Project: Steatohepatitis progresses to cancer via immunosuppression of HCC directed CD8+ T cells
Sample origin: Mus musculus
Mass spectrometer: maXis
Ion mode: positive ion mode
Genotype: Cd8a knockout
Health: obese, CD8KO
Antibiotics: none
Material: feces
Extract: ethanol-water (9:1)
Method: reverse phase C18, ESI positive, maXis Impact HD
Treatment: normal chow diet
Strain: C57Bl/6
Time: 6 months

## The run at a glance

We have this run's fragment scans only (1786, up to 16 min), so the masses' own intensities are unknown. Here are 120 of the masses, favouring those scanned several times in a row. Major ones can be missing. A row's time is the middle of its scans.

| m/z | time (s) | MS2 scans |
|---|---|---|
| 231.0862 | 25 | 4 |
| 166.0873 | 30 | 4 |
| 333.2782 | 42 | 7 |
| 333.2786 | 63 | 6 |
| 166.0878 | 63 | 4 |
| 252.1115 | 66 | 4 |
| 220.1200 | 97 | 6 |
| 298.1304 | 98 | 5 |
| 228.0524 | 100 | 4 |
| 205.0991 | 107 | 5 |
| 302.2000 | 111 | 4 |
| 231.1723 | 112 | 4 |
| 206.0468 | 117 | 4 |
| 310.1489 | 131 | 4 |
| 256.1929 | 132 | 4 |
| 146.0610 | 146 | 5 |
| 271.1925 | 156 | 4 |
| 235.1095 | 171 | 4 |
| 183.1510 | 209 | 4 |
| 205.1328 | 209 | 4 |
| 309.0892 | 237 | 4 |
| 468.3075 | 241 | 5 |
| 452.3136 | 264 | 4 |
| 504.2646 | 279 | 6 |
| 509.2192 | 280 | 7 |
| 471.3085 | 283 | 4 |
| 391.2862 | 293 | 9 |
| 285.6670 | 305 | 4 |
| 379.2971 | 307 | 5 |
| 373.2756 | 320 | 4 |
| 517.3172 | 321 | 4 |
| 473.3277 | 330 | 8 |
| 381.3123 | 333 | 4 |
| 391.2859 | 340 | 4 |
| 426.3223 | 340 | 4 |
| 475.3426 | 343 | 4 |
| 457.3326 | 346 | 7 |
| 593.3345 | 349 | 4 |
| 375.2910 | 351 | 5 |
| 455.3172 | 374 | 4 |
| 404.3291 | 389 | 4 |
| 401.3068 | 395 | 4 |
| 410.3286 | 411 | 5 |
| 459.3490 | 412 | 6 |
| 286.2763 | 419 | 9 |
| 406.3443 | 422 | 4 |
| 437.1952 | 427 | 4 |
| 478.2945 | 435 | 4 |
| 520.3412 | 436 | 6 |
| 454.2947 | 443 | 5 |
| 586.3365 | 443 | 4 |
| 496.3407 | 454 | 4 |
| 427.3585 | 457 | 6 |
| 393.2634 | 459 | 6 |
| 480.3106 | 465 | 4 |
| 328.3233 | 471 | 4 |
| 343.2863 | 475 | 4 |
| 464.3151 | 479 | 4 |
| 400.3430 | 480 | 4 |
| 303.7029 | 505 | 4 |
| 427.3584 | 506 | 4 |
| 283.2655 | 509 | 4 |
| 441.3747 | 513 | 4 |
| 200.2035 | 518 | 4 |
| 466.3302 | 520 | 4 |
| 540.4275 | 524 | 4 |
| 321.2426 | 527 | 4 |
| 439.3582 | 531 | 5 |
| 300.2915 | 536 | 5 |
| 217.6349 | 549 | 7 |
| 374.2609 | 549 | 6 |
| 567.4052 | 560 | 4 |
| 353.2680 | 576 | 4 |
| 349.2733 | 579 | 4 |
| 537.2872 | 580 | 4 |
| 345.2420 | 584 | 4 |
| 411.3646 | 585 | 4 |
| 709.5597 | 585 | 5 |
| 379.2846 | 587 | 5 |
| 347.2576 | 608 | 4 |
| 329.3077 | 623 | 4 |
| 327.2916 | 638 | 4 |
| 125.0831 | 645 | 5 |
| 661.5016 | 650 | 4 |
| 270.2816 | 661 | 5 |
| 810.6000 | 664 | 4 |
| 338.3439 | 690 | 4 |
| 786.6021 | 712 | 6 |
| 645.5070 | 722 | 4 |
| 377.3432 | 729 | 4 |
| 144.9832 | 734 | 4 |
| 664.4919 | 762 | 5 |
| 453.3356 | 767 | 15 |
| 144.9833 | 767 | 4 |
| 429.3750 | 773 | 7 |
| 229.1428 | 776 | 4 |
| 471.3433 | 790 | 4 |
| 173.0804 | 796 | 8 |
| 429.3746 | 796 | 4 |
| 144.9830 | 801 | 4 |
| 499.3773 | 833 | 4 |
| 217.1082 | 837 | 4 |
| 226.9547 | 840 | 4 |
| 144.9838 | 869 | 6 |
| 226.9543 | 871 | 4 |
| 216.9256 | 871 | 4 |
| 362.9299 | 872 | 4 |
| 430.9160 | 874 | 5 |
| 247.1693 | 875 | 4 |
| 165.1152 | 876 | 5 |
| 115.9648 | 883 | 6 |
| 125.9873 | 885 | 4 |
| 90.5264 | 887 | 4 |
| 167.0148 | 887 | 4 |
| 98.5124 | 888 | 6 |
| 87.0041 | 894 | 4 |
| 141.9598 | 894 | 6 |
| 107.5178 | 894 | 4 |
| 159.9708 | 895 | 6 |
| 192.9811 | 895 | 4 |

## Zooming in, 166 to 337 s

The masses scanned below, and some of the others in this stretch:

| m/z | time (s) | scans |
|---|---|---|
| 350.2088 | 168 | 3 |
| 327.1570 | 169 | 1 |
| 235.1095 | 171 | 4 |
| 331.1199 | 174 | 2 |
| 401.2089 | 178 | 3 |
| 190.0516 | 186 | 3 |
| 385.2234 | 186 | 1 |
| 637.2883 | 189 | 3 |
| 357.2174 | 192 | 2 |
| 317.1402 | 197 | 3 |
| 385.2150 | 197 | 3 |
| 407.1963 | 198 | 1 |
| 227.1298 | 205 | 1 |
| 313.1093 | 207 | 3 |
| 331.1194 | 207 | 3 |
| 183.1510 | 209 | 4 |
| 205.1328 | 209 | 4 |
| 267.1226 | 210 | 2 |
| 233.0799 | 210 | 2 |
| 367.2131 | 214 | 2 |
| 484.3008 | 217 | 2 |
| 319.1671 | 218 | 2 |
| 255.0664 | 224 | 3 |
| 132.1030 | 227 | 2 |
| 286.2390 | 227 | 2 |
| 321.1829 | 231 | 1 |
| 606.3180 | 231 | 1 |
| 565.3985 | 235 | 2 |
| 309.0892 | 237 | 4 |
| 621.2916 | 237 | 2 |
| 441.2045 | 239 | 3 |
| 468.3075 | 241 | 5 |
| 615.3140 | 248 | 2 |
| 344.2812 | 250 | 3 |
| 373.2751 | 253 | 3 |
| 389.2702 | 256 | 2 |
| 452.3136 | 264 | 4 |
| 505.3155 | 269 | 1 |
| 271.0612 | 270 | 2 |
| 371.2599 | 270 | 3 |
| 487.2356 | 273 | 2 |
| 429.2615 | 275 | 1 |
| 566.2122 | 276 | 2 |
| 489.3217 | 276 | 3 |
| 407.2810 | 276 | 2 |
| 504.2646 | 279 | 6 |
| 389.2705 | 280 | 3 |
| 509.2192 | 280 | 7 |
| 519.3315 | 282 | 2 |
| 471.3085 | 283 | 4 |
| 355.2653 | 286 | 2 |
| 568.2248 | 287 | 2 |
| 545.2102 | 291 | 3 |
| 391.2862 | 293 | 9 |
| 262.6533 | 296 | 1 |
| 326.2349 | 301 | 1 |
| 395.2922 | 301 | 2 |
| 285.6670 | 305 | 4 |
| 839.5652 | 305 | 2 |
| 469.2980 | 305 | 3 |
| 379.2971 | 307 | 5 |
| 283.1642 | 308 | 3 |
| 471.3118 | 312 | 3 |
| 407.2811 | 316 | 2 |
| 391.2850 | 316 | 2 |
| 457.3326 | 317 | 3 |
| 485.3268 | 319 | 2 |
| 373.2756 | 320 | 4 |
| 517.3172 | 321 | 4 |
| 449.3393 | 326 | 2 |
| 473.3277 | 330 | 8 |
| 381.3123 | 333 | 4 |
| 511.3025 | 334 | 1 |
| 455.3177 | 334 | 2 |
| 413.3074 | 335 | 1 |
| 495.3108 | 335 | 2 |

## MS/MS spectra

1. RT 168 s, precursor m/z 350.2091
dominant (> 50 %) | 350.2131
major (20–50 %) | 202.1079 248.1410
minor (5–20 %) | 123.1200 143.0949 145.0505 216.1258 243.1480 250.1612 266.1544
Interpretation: Unknown.

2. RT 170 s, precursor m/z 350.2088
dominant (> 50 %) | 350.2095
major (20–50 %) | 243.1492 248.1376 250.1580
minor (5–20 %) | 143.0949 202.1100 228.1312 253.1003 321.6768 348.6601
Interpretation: Best ion formula, uncertain: C18H28N3O4+. A better scan would help confirm this. (p = 0.86).
Candidates for C18H27N3O4 [M+H]+, with the chance of each:
  Leu-Ala-Phe, CC(C)CC(N)C(=O)NC(C)C(=O)NC(Cc1ccccc1)C(=O)O: 0.11
  Ala-Leu-Phe, CC(C)CC(NC(=O)C(C)N)C(=O)NC(Cc1ccccc1)C(=O)O: 0.08
  Ala-Ile-Phe, CCC(C)C(NC(=O)C(C)N)C(=O)NC(Cc1ccccc1)C(=O)O: 0.08
  Ile-Ala-Phe, CCC(C)C(N)C(=O)NC(C)C(=O)NC(Cc1ccccc1)C(=O)O: 0.07
  not listed: 0.66
Peak formulas, by exact mass:
  243.1492 C15H19N2O+ (C3H9NO3 lost)
  248.1376 C13H18N3O2+ (C5H10O2 lost)
  350.2095 precursor

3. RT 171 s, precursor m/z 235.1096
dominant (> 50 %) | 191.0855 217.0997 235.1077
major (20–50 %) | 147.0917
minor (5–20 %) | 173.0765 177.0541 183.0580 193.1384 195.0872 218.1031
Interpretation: The ion is C12H15N2O3+. A better scan would help confirm this.

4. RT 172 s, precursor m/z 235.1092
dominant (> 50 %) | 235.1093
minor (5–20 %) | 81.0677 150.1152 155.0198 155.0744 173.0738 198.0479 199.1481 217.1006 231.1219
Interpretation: Best ion formula, uncertain: C12H15N2O3+. A better scan would help confirm this.

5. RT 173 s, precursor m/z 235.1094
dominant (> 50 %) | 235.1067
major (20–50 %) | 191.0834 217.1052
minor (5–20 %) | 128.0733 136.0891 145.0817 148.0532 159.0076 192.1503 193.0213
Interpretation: Best ion formula, uncertain: C12H15N2O3+. A better scan would help confirm this.

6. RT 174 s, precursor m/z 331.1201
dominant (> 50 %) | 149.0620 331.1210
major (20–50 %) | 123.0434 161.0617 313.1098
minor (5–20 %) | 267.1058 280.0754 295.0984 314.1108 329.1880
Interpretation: The ion is C18H19O6+. A better scan would help confirm this.

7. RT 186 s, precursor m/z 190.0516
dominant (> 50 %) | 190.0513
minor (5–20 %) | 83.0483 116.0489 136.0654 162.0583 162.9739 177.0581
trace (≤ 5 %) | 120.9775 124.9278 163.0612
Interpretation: Best ion formula, uncertain: C10H8NO3+. A better scan would help confirm this.

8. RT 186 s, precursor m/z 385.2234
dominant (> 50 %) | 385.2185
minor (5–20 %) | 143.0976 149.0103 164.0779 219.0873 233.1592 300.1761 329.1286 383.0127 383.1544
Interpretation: Best ion formula, uncertain: C20H33O7+. Another ion of the same compound would help confirm this.

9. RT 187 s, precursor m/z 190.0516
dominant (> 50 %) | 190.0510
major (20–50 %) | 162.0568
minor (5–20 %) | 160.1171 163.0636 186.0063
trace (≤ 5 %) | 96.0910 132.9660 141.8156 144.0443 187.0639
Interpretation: The ion is C10H8NO3+. A better scan would help confirm this.

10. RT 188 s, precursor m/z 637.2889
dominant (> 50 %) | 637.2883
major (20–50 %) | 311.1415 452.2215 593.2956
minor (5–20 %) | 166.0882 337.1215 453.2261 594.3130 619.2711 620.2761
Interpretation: Ion C33H41N4O9+, likely [M+H]+ of C33H40N4O9; structure open. A better scan would help confirm this. (p = 0.87).
Peak formulas, by exact mass:
  593.2956 C32H41N4O7+ (CO2 lost)
  619.2711 C33H39N4O8+ (H2O lost)
  637.2883 precursor

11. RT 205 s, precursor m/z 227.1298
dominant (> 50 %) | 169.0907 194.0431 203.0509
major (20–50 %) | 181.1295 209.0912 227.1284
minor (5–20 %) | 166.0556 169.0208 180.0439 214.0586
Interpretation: Best ion formula, uncertain: C12H19O4+. A better scan would help confirm this. Some main peaks are unassigned, so the spectrum may be mixed.

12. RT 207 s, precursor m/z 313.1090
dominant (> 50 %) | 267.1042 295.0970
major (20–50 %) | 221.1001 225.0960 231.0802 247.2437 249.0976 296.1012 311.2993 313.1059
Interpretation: The ion is C18H17O5+. A better scan would help confirm this. (p = 0.94).
Peak formulas, by exact mass:
  231.0802 C17H11O+
  267.1042 C17H15O3+ (CH2O2 lost)
  295.0970 C18H15O4+ (H2O lost)
  313.1059 precursor

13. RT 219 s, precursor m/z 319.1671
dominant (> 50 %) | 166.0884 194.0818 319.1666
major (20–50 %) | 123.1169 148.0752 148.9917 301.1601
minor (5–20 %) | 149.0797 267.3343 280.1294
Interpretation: The ion is C17H23N2O4+. A better scan would help confirm this.

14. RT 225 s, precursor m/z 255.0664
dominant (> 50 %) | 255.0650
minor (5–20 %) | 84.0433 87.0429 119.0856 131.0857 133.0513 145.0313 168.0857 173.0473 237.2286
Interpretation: Best ion formula, uncertain: C15H11O4+. A better scan would help confirm this.

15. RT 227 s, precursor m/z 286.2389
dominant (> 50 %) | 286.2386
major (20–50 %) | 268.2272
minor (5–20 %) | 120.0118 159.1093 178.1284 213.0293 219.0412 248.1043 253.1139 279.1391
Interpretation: Best ion formula, uncertain: C16H32NO3+. A better scan would help confirm this.

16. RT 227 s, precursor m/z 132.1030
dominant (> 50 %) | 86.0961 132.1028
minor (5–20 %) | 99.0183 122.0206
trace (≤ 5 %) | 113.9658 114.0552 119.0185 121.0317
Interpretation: [M+H]+ of C6H13NO2; a weak lead is Leucine, CC(C)CC(N)C(=O)O or something close to it. (p = 0.59). Class: Carboxylic acids and derivatives.
Peak formulas, by exact mass:
  86.0961 C5H12N+ (CH2O2 lost)
  132.1028 precursor

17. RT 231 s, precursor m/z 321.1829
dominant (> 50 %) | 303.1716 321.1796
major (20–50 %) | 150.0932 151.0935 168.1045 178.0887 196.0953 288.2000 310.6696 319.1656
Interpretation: The ion is C17H25N2O4+. A better scan would help confirm this. Some main peaks are unassigned, so the spectrum may be mixed.

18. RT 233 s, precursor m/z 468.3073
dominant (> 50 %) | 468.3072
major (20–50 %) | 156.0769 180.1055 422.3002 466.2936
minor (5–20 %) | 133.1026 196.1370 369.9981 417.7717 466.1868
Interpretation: Best ion formula, uncertain: C24H42N3O6+. A better scan would help confirm this.

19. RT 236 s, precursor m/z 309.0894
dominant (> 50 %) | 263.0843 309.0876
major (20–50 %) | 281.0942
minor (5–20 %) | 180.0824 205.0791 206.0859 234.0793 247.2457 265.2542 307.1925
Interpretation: The ion is C17H13N2O4+. A better scan would help confirm this.

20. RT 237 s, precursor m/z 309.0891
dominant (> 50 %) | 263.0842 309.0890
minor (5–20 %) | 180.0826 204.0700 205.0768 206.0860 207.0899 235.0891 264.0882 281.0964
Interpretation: Ion C17H13N2O4+, likely [M+H]+ of C17H12N2O4; structure open. A better scan would help confirm this. (p = 0.79).
Candidates for C17H12N2O4 [M+H]+, with the chance of each:
  Flazin, O=C(O)c1cc2c([nH]c3ccccc32)c(-c2ccc(CO)o2)n1: 0.39
  Chaetominedione, O=c1[nH]c(O)c2cc3ccccc3nc2c1-c1ccc(CO)o1: 0.03
  not listed: 0.58
Peak formulas, by exact mass:
  180.0826 C13H10N+ (C4H3NO4 lost)
  205.0768 C14H9N2+ (C3H4O4 lost)
  263.0842 C16H11N2O2+ (CH2O2 lost)
  309.0890 precursor

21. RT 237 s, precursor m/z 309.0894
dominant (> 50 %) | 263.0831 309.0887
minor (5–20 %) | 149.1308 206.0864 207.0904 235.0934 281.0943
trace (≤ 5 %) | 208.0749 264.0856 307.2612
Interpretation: Ion C17H13N2O4+, likely [M+H]+ of C17H12N2O4; structure open. A better scan would help confirm this. (p = 0.83).
Candidates for C17H12N2O4 [M+H]+, with the chance of each:
  Flazin, O=C(O)c1cc2c([nH]c3ccccc32)c(-c2ccc(CO)o2)n1: 0.39
  Chaetominedione, O=c1[nH]c(O)c2cc3ccccc3nc2c1-c1ccc(CO)o1: 0.05
  not listed: 0.56
Peak formulas, by exact mass:
  207.0904 C14H11N2+ (C3H2O4 lost)
  208.0749 C14H10NO+ (C3H3NO3 lost)
  263.0831 C16H11N2O2+ (CH2O2 lost)
  281.0943 C16H13N2O3+ (CO lost)
  309.0887 precursor

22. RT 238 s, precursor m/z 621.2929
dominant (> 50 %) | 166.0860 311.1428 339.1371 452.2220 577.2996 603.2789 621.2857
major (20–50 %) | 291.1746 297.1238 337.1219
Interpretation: Ion C33H41N4O8+, likely [M+H]+ of C33H40N4O8; structure open. (p = 0.92). Class: Tetrapyrroles and derivatives. A better scan would help confirm this.
Peak formulas, by exact mass:
  166.0860 C9H12NO2+
  291.1746 C21H23O+
  297.1238 C17H17N2O3+
  337.1219 C24H17O2+
  577.2996 C32H41N4O6+ (CO2 lost)
  603.2789 C33H39N4O7+ (H2O lost)
  621.2857 precursor

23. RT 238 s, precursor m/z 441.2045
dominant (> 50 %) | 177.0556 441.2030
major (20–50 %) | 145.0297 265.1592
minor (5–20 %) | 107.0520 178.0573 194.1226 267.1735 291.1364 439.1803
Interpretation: [M+H]+ of C24H28N2O6; probably Diferuloyl putrescine, COc1cc(C=CC(=O)NCCCCNC(=O)C=Cc2ccc(O)c(OC)c2)ccc1O or a near isomer. (p = 0.75). Class: Cinnamic acids and derivatives.
Candidates for C24H28N2O6 [M+H]+, with the chance of each:
  Diferuloyl putrescine, COc1cc(C=CC(=O)NCCCCNC(=O)C=Cc2ccc(O)c(OC)c2)ccc1O: 0.43
  COc1ccc(C=CC(=O)NCCCCNC(=O)C=Cc2ccc(OC)c(O)c2)cc1O: 0.08
  not listed: 0.49
Peak formulas, by exact mass:
  145.0297 C9H5O2+
  177.0556 C10H9O3+
  265.1592 C19H21O+ (C5H8N2O5 lost)
  267.1735 C19H23O+ (C5H6N2O5 lost)
  441.2030 precursor

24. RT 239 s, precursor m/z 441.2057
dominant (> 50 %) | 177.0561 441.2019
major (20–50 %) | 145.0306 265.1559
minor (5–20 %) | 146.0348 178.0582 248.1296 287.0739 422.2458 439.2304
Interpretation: [M+H]+ of C24H28N2O6; probably Diferuloyl putrescine, COc1cc(C=CC(=O)NCCCCNC(=O)C=Cc2ccc(O)c(OC)c2)ccc1O or a near isomer. (p = 0.75). Class: Cinnamic acids and derivatives.
Candidates for C24H28N2O6 [M+H]+, with the chance of each:
  Diferuloyl putrescine, COc1cc(C=CC(=O)NCCCCNC(=O)C=Cc2ccc(O)c(OC)c2)ccc1O: 0.32
  COc1ccc(C=CC(=O)NCCCCNC(=O)C=Cc2ccc(OC)c(O)c2)cc1O: 0.06
  not listed: 0.62
Peak formulas, by exact mass:
  177.0561 C10H9O3+
  248.1296 C14H18NO3+ (C10H11NO3 lost)
  441.2019 precursor

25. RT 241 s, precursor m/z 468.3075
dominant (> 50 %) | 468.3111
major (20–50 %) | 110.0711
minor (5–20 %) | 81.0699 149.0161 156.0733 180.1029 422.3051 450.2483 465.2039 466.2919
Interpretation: Best ion formula, uncertain: C24H42N3O6+. A better scan would help confirm this.

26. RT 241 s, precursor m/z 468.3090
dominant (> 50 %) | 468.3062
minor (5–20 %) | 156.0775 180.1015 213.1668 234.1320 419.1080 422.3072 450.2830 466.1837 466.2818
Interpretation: Best ion formula, uncertain: C24H42N3O6+. A better scan would help confirm this.

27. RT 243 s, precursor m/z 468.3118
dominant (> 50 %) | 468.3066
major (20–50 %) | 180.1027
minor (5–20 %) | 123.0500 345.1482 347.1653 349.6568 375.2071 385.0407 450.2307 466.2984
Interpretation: Best ion formula, uncertain: C24H42N3O6+. A better scan would help confirm this.

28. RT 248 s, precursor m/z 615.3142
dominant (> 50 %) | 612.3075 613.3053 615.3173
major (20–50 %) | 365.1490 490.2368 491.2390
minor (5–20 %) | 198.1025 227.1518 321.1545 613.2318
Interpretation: Best ion formula, uncertain: C33H44N4NaO6+. A better scan would help confirm this. (p = 0.69).
Candidates for C33H44N4O6 [M+Na]+, with the chance of each:
  Urobilinogen, CCC1=C(C)C(Cc2[nH]c(Cc3[nH]c(CC4NC(=O)C(C)=C4CC)c(C)c3CCC(=O)O)c(CCC(=O)O)c2C)NC1=O: 0.29
  not listed: 0.71
Peak formulas, by exact mass:
  198.1025 C12H12N3+
  615.3173 precursor

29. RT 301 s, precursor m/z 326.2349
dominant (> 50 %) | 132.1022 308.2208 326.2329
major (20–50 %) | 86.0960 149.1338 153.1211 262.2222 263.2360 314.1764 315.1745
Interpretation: Best ion formula, uncertain: C18H32NO4+. Some main peaks are unassigned, so the spectrum may be mixed.

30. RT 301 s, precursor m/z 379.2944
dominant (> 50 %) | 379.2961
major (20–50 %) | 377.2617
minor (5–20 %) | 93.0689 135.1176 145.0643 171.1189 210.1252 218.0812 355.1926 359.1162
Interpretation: Best ion formula, uncertain: C22H39N2O3+. A better scan would help confirm this.

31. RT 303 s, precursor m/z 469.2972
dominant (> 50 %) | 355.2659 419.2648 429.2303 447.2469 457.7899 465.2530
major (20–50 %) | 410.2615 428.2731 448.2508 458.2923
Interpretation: Best ion formula, uncertain: C27H42NaO5+. Another ion of the same compound would help confirm this. Some main peaks are unassigned, so the spectrum may be mixed.

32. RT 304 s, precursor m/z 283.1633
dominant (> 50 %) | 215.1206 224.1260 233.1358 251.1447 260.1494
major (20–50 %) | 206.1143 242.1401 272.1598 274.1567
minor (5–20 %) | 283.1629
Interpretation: Best ion formula, uncertain: C12H24N2NaO4+. A better scan would help confirm this. Some main peaks are unassigned, so the spectrum may be mixed.

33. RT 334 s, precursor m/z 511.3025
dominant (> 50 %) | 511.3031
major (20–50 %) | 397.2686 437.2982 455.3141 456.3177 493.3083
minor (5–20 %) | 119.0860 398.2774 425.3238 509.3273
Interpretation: Best ion formula, uncertain: C29H44NaO6+. Another ion of the same compound would help confirm this. (p = 0.89).
Peak formulas, by exact mass:
  119.0860 C9H11+
  397.2686 C24H38NaO3+ (C5H6O3 lost)
  437.2982 C27H42NaO3+ (C2H2O3 lost)
  511.3031 precursor

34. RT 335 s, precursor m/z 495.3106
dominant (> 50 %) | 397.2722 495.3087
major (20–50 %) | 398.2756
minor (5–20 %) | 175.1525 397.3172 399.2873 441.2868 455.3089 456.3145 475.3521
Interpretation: Best ion formula, uncertain: C29H44NaO5+. Another ion of the same compound would help confirm this. (p = 0.75)

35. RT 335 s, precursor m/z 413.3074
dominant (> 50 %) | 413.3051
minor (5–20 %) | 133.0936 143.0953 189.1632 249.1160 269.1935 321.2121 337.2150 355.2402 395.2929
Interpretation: Best ion formula, uncertain: C27H41O3+. A better scan would help confirm this.

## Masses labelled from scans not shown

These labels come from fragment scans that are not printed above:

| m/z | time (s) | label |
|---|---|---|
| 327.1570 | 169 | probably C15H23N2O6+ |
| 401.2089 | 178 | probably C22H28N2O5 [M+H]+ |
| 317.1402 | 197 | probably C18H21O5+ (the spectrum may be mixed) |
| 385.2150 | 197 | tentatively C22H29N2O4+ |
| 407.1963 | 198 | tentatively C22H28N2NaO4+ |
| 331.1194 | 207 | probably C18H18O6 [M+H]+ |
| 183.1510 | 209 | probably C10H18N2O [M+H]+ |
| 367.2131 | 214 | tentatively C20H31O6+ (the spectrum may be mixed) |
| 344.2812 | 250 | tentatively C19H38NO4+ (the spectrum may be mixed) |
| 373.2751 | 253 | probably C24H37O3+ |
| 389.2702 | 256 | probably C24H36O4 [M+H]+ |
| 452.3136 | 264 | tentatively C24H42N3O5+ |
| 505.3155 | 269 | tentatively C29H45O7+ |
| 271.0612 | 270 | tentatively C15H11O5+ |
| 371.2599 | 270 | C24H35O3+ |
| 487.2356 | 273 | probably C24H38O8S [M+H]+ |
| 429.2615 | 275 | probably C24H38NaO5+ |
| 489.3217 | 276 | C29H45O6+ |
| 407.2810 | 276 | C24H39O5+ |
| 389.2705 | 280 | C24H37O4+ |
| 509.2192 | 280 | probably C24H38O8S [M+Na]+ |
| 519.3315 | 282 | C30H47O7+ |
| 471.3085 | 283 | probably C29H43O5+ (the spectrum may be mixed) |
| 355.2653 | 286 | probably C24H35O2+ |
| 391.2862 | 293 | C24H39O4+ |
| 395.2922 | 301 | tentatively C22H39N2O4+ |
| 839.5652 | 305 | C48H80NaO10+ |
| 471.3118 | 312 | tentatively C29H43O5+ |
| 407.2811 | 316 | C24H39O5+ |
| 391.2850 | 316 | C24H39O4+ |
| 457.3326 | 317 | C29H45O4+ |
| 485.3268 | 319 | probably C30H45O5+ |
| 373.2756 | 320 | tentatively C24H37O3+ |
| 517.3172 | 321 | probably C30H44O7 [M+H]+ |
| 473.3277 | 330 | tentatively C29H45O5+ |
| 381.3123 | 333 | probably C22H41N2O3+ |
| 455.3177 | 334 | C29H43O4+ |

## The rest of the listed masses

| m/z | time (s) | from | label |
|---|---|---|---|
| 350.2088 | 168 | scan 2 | tentatively C18H28N3O4+ |
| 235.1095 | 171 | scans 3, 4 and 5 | probably C12H15N2O3+ |
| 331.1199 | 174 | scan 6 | probably C18H19O6+ |
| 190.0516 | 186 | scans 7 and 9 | tentatively C10H8NO3+ |
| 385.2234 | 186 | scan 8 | tentatively C20H33O7+ |
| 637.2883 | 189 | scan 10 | probably C33H40N4O9 [M+H]+ |
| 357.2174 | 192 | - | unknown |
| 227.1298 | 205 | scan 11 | tentatively C12H19O4+ (the spectrum may be mixed) |
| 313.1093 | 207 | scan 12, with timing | probably [M+H-H2O]+ of the molecule that gives 331.1194 (C18H18O6) |
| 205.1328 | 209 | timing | probably [M+Na]+ of the molecule that gives 183.1510 (C10H18N2O) |
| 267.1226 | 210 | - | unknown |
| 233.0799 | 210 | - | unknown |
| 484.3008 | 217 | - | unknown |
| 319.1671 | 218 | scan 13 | probably C17H23N2O4+ |
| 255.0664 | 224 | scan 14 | tentatively C15H11O4+ |
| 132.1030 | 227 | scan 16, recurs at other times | tentatively Leucine or an isomer, C6H13NO2 [M+H]+ (perhaps background, or a peak's tail) |
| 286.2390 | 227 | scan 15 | tentatively C16H32NO3+ |
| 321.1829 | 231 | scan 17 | probably C17H25N2O4+ (the spectrum may be mixed) |
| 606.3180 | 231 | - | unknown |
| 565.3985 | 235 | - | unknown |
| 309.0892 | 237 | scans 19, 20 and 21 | probably C17H12N2O4 [M+H]+ |
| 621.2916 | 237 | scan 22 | probably C33H40N4O8 [M+H]+ |
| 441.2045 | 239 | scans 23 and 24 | likely Diferuloyl putrescine or an isomer, C24H28N2O6 [M+H]+ |
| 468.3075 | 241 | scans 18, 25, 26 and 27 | tentatively C24H42N3O6+ |
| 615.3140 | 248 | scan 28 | tentatively C33H44N4NaO6+ |
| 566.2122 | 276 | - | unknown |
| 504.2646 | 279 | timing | probably [M+NH4]+ of the molecule that gives 509.2192 (C24H38O8S) |
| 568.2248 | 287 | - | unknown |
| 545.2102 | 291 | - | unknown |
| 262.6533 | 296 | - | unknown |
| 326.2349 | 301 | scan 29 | tentatively C18H32NO4+ (the spectrum may be mixed) |
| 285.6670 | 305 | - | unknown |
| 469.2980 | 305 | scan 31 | tentatively C27H42NaO5+ (the spectrum may be mixed) |
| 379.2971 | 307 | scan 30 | tentatively C22H39N2O3+ |
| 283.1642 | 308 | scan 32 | tentatively C12H24N2NaO4+ (the spectrum may be mixed) |
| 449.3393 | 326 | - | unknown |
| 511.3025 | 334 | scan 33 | tentatively C29H44NaO6+ |
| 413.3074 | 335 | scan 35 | tentatively C27H41O3+ |
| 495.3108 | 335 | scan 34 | tentatively C29H44NaO5+ |

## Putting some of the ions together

- At 207 s, 2 masses probably come from one molecule, C18H18O6: 331.1194 [M+H]+ and 313.1093 [M+H-H2O]+.
- At 209 s, 2 masses probably come from one molecule, C10H18N2O: 183.1510 [M+H]+ and 205.1328 [M+Na]+.
- At 280 s, 2 masses probably come from one molecule, C24H38O8S: 509.2192 [M+Na]+ and 504.2646 [M+NH4]+.